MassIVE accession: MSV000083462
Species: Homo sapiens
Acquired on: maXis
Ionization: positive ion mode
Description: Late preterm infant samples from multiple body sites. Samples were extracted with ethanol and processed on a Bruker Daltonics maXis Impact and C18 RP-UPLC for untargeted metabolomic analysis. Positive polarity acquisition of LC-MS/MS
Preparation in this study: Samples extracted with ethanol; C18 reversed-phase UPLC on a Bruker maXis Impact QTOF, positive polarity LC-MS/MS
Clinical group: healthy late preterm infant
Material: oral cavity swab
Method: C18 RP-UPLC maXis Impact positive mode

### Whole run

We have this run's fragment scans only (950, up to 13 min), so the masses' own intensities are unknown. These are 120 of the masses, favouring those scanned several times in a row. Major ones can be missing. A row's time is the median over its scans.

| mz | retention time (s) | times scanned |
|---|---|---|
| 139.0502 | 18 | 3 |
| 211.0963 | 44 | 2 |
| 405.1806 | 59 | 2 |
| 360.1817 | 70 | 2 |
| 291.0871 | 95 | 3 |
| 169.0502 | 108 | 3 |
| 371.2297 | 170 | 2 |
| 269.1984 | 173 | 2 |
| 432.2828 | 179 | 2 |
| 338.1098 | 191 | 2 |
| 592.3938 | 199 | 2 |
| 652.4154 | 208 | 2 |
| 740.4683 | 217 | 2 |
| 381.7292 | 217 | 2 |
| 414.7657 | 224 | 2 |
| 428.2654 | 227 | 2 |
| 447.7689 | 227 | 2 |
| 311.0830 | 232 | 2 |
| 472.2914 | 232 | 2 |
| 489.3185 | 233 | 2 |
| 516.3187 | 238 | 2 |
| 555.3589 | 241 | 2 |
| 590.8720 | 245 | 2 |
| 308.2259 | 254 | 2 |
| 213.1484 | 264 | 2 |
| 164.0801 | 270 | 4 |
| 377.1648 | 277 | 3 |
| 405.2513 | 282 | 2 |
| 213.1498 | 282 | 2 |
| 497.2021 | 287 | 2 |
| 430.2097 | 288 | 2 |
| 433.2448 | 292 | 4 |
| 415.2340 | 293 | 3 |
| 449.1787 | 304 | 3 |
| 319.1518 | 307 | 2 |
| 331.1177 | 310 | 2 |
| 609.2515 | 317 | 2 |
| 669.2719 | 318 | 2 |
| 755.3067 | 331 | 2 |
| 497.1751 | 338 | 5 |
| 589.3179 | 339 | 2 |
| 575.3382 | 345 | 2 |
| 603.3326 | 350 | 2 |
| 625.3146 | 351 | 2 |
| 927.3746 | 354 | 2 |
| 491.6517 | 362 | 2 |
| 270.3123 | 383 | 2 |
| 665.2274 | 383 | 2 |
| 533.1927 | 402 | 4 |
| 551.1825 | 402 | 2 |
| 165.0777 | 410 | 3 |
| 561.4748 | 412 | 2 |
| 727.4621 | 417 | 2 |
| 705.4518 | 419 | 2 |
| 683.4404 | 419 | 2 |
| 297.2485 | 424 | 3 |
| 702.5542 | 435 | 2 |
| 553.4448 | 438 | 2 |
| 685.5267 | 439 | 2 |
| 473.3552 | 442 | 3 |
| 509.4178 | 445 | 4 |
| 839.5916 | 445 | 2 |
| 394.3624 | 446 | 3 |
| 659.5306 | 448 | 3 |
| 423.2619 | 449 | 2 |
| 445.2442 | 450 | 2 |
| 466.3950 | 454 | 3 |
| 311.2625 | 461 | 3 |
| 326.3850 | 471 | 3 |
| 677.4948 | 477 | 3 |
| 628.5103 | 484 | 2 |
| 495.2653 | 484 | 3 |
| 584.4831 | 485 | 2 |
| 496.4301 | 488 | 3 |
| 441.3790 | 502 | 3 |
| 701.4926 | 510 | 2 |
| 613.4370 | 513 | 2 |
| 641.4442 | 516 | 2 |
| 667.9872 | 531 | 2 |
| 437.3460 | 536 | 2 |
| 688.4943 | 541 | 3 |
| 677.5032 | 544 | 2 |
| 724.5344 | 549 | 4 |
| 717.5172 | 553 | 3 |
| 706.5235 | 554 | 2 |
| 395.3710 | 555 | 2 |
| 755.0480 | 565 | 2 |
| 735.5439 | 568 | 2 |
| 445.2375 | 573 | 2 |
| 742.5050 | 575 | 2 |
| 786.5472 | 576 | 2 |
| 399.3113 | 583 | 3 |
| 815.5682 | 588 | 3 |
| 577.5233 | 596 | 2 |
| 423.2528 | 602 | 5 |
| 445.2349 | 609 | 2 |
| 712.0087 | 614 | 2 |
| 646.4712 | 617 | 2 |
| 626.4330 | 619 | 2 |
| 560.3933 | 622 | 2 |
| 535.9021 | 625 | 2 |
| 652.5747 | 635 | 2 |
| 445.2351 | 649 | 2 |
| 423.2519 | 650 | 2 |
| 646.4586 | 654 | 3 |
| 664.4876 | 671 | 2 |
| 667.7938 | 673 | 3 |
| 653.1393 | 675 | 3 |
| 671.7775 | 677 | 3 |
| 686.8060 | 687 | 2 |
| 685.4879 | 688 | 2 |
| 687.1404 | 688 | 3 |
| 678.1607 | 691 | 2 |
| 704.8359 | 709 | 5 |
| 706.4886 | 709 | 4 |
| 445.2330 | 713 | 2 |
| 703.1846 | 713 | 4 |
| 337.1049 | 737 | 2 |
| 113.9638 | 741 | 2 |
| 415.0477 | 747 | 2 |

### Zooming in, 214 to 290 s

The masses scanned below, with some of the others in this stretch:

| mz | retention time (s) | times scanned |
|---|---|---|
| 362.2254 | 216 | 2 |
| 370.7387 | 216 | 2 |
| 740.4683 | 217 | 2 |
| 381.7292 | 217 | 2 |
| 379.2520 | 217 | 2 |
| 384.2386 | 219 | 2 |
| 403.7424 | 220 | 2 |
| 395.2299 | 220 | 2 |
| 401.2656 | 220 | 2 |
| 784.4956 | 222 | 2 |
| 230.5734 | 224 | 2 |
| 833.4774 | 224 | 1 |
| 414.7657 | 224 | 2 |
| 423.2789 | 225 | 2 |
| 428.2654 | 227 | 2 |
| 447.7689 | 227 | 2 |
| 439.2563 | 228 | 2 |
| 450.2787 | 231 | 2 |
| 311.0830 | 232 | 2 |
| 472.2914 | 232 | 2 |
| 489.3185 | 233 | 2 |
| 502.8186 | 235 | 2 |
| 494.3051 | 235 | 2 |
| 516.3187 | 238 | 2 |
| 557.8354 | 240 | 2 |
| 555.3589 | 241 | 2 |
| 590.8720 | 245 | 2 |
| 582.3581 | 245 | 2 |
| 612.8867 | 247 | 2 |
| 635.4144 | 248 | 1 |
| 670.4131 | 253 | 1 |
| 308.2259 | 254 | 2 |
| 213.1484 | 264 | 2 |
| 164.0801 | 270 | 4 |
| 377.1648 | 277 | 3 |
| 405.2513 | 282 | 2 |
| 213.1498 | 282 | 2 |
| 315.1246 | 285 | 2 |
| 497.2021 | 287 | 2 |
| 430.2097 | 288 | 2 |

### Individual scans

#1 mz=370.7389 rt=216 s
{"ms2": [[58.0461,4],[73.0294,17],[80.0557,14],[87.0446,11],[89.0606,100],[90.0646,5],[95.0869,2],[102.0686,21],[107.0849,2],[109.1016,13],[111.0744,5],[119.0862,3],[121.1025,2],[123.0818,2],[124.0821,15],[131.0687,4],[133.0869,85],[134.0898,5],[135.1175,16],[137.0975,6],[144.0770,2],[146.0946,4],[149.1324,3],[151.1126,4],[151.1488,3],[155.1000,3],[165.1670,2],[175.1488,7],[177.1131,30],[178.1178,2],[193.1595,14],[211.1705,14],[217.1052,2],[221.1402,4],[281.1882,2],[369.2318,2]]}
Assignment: By mass alone: 137.0975 C9H13O+, 135.1175 C10H15+, 109.1016 C8H13+, 89.0606 C4H9O2+, 87.0446 C4H7O2+, 73.0294 C3H5O2+. Commonly read as 89.0606 (polyethylene glycol unit), though other structures fit.

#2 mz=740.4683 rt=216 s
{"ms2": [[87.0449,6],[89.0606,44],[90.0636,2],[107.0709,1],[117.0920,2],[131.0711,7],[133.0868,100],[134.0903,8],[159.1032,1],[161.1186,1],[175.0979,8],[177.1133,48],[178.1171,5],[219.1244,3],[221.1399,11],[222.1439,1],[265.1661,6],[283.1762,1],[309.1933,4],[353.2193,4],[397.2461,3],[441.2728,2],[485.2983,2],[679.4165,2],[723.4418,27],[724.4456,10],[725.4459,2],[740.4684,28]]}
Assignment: Tentatively HO-PEG16-OH, OCCOCCOCCOCCOCCOCCOCCOCCOCCOCCOCCOCCOCCOCCOCCOCCO (C32H66O17, [M+NH4]+). (p = 0.69). Class: Organooxygen compounds.
Ranked candidates for C32H66O17 [M+NH4]+:
  HO-PEG16-OH, OCCOCCOCCOCCOCCOCCOCCOCCOCCOCCOCCOCCOCCOCCOCCOCCO (0.69)
  something else (0.31)
Assigned peaks:
  87.0449 = C4H7O2+
  89.0606 = C4H9O2+
  131.0711 = C6H11O3+
  133.0868 = C6H13O3+
  175.0979 = C8H15O4+
  177.1133 = C8H17O4+
  221.1399 = C10H21O5+
  265.1661 = C12H25O6+
  723.4418 = C32H67O17+
  740.4684 = precursor

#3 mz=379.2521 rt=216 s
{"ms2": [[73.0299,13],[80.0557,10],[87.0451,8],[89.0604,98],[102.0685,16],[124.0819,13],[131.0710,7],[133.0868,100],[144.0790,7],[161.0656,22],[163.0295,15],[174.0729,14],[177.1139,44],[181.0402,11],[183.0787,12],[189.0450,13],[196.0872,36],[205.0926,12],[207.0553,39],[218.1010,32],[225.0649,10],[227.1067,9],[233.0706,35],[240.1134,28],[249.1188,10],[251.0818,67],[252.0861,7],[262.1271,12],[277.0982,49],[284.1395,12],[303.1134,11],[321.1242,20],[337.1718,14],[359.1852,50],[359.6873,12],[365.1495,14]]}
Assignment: By mass alone: 89.0604 C4H9O2+, 87.0451 C4H7O2+, 73.0299 C3H5O2+. Commonly read as 89.0604 (polyethylene glycol unit), though other structures fit.

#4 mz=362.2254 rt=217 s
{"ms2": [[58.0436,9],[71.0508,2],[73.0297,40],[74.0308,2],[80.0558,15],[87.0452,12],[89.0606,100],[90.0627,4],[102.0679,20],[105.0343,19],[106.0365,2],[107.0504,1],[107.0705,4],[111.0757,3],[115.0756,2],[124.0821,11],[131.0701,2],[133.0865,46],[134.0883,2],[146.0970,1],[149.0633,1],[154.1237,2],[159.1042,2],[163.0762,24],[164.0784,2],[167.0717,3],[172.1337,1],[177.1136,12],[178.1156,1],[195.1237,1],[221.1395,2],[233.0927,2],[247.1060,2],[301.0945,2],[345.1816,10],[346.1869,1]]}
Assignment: By mass alone: 89.0606 C4H9O2+, 87.0452 C4H7O2+, 73.0297 C3H5O2+. Commonly read as 89.0606 (polyethylene glycol unit), though other structures fit.

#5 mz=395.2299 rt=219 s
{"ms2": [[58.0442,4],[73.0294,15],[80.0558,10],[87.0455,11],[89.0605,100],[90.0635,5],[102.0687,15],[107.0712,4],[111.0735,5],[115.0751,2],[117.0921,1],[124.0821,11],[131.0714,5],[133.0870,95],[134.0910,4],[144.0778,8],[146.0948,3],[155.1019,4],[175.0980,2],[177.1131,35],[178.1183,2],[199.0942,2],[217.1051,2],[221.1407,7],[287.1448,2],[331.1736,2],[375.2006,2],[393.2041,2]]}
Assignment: Probably not a sample metabolite as such: magnesium adduct ion, MgC18H33N3O5+. (p = 0.52)

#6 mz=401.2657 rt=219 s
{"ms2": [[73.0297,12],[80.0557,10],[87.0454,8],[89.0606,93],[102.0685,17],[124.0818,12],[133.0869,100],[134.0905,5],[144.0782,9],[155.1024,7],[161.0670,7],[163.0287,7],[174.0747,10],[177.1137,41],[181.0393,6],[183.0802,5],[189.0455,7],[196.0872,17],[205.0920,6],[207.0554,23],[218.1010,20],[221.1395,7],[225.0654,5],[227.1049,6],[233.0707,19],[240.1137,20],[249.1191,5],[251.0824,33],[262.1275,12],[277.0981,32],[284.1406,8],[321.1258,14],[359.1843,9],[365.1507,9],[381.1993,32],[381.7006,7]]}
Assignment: By mass alone: 89.0606 C4H9O2+, 87.0454 C4H7O2+, 73.0297 C3H5O2+. Commonly read as 89.0606 (polyethylene glycol unit), though other structures fit.

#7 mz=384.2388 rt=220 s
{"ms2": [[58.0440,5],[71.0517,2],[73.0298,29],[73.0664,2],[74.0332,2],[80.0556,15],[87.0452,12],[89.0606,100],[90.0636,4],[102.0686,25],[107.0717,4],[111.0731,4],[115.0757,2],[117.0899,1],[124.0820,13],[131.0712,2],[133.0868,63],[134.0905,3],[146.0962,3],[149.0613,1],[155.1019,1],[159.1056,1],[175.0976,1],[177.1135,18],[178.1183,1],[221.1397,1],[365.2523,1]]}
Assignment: Candidate ion formulas, none certain: C20H34NO6+ 0.44. By mass alone: 89.0606 C4H9O2+, 87.0452 C4H7O2+, 73.0298 C3H5O2+. Commonly read as 89.0606 (polyethylene glycol unit), though other structures fit.

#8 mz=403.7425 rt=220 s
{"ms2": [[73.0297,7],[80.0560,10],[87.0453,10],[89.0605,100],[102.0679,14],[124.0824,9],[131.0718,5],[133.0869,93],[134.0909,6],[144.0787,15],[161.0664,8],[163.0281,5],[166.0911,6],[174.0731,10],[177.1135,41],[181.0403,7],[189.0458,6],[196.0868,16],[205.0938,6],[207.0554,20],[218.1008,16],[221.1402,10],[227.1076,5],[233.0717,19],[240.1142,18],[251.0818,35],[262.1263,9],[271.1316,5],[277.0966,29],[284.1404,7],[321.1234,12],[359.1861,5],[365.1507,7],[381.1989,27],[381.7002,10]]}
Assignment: By mass alone: 131.0718 C6H11O3+, 89.0605 C4H9O2+, 87.0453 C4H7O2+, 73.0297 C3H5O2+. Commonly read as 89.0605 (polyethylene glycol unit), though other structures fit.

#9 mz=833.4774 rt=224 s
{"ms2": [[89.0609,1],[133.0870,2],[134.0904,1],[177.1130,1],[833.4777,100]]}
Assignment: Tentatively OCCOCCOCCOCCOCCOCCOCCOCCOCCOCCOCCOCCOCCOCCOCCOCCOCCOCCO (C36H74O19, [M+Na]+). (p = 0.56). Class: Organooxygen compounds. Another ion of the same compound would help confirm this.
Assigned peaks:
  89.0609 = C4H9O2+
  133.0870 = C6H13O3+
  177.1130 = C8H17O4+
  833.4777 = precursor

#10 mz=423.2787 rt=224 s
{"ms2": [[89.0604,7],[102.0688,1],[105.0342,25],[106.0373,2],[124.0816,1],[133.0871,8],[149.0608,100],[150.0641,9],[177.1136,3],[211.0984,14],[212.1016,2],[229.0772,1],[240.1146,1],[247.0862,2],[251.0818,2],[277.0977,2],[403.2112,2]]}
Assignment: By mass alone: 133.0871 C6H13O3+, 89.0604 C4H9O2+.

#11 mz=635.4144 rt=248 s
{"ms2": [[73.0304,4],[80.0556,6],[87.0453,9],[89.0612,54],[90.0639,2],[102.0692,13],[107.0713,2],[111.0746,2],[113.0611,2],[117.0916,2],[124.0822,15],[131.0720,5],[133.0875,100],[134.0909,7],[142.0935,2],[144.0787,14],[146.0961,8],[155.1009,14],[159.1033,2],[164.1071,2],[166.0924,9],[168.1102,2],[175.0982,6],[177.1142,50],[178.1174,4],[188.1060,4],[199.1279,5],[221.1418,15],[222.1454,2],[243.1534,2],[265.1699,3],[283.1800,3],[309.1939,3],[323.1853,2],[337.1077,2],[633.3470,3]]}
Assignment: By mass alone: 133.0875 C6H13O3+, 131.0720 C6H11O3+, 89.0612 C4H9O2+, 87.0453 C4H7O2+. Commonly read as 133.0875 (polyethylene glycol unit), 89.0612 (polyethylene glycol unit), though other structures fit.

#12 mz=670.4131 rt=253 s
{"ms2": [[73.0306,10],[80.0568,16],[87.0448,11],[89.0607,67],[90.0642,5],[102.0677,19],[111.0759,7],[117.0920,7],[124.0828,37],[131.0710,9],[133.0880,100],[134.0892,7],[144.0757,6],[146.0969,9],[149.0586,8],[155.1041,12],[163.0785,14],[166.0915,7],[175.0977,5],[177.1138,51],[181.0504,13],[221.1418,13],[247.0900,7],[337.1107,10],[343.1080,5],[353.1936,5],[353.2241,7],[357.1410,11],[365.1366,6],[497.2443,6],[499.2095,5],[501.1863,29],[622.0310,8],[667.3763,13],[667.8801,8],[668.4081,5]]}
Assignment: By mass alone: 146.0969 C10H12N+, 117.0920 C6H13O2+, 89.0607 C4H9O2+, 87.0448 C4H7O2+. Commonly read as 89.0607 (polyethylene glycol unit), though other structures fit.

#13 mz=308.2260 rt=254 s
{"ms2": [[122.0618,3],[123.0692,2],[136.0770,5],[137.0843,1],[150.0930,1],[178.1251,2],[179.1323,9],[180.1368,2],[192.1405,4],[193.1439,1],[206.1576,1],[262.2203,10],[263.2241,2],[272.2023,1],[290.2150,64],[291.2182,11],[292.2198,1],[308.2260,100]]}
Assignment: Likely formula C18H29NO3 ([M+H]+, ion C18H30NO3+). (p = 1.00). Class: Pyridines and derivatives.
Assigned peaks:
  122.0618 = C7H8NO+
  136.0770 = C8H10NO+
  179.1323 = C11H17NO+•
  192.1405 = C12H18NO+
  290.2150 = C18H28NO2+
  308.2260 = precursor

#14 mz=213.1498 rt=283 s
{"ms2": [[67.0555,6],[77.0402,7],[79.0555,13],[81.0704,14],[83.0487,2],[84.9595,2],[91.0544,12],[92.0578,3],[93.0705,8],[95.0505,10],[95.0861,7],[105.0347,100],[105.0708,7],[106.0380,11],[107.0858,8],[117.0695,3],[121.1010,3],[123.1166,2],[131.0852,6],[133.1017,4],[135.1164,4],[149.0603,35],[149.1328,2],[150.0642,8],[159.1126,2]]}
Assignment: Composition C12H21O3+; not identified further. (p = 0.99).
Assigned peaks:
  67.0555 = C5H7+
  79.0555 = C6H7+
  81.0704 = C6H9+
  91.0544 = C7H7+
  93.0705 = C7H9+
  95.0505 = C6H7O+
  95.0861 = C7H11+
  105.0347 = C7H5O+
  105.0708 = C8H9+
  107.0858 = C8H11+
  131.0852 = C10H11+
  133.1017 = C10H13+

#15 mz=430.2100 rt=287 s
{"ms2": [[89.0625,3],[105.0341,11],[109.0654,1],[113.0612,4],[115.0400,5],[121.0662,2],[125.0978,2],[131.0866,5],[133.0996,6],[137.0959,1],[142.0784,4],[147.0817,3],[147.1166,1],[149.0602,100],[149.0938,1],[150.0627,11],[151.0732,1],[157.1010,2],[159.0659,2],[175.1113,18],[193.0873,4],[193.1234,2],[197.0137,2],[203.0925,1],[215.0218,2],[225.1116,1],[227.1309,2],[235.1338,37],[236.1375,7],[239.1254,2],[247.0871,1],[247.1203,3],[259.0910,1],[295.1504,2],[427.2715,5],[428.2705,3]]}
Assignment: Likely formula C20H28O9 ([M+NH4]+, ion C20H32NO9+). (p = 0.91). Class: Benzene and substituted derivatives.
Assigned peaks:
  105.0341 = C7H5O+
  113.0612 = C6H9O2+
  115.0400 = C5H7O3+
  131.0866 = C10H11+
  149.0602 = C9H9O2+
  235.1338 = C14H19O3+

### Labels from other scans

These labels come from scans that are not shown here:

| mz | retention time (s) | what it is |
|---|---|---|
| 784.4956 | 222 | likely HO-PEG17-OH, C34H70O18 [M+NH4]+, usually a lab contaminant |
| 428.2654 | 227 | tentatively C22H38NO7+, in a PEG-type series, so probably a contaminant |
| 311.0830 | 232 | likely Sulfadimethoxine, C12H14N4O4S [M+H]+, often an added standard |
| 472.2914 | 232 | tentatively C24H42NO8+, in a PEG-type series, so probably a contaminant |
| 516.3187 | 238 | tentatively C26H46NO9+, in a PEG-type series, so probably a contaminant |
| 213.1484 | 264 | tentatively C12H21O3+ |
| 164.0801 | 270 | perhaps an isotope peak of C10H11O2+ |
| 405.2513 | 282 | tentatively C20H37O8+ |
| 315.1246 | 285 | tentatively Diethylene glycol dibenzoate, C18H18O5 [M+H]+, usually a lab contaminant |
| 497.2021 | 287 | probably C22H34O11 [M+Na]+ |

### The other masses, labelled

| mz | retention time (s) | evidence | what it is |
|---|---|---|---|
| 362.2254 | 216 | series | likely an ethoxylated polymer, in a series with steps of C2H4O |
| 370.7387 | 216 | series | likely an ethoxylated polymer, in a series with steps of C2H4O |
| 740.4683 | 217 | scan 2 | tentatively HO-PEG16-OH, C32H66O17 [M+NH4]+, usually a lab contaminant |
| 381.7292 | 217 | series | likely an ethoxylated polymer, in a series with steps of C2H4O |
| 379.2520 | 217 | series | likely an ethoxylated polymer, in a series with steps of C2H4O |
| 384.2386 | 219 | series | likely an ethoxylated polymer, in a series with steps of C2H4O |
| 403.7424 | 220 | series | likely an ethoxylated polymer, in a series with steps of C2H4O |
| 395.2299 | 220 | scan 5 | probably a magnesium adduct ion |
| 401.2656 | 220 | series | likely an ethoxylated polymer, in a series with steps of C2H4O |
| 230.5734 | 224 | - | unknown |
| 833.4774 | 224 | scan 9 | tentatively OCCOCCOCCOCCOCCOCCOCCOCCOCCOCCOCCOCCOCCOCCOCCOCCOCCOCCO, C36H74O19 [M+Na]+, usually a lab contaminant |
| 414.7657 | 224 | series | likely an ethoxylated polymer, in a series with steps of C2H4O |
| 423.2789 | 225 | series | likely an ethoxylated polymer, in a series with steps of C2H4O |
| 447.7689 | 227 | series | likely an ethoxylated polymer, in a series with steps of C2H4O |
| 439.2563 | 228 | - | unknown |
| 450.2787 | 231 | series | likely an ethoxylated polymer, in a series with steps of C2H4O |
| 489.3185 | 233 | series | likely an ethoxylated polymer, in a series with steps of C2H4O |
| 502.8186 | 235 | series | likely an ethoxylated polymer, in a series with steps of C2H4O |
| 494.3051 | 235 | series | likely an ethoxylated polymer, in a series with steps of C2H4O |
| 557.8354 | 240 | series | likely an ethoxylated polymer, in a series with steps of C2H4O |
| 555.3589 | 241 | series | likely an ethoxylated polymer, in a series with steps of C2H4O |
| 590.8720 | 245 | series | likely an ethoxylated polymer, in a series with steps of C2H4O |
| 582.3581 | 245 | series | likely an ethoxylated polymer, in a series with steps of C2H4O |
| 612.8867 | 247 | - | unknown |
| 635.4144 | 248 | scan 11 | unknown |
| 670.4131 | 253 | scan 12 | unknown |
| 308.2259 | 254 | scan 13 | probably C18H29NO3 [M+H]+ |
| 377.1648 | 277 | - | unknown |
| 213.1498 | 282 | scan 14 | C12H21O3+ |
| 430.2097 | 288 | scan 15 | probably C20H28O9 [M+NH4]+ |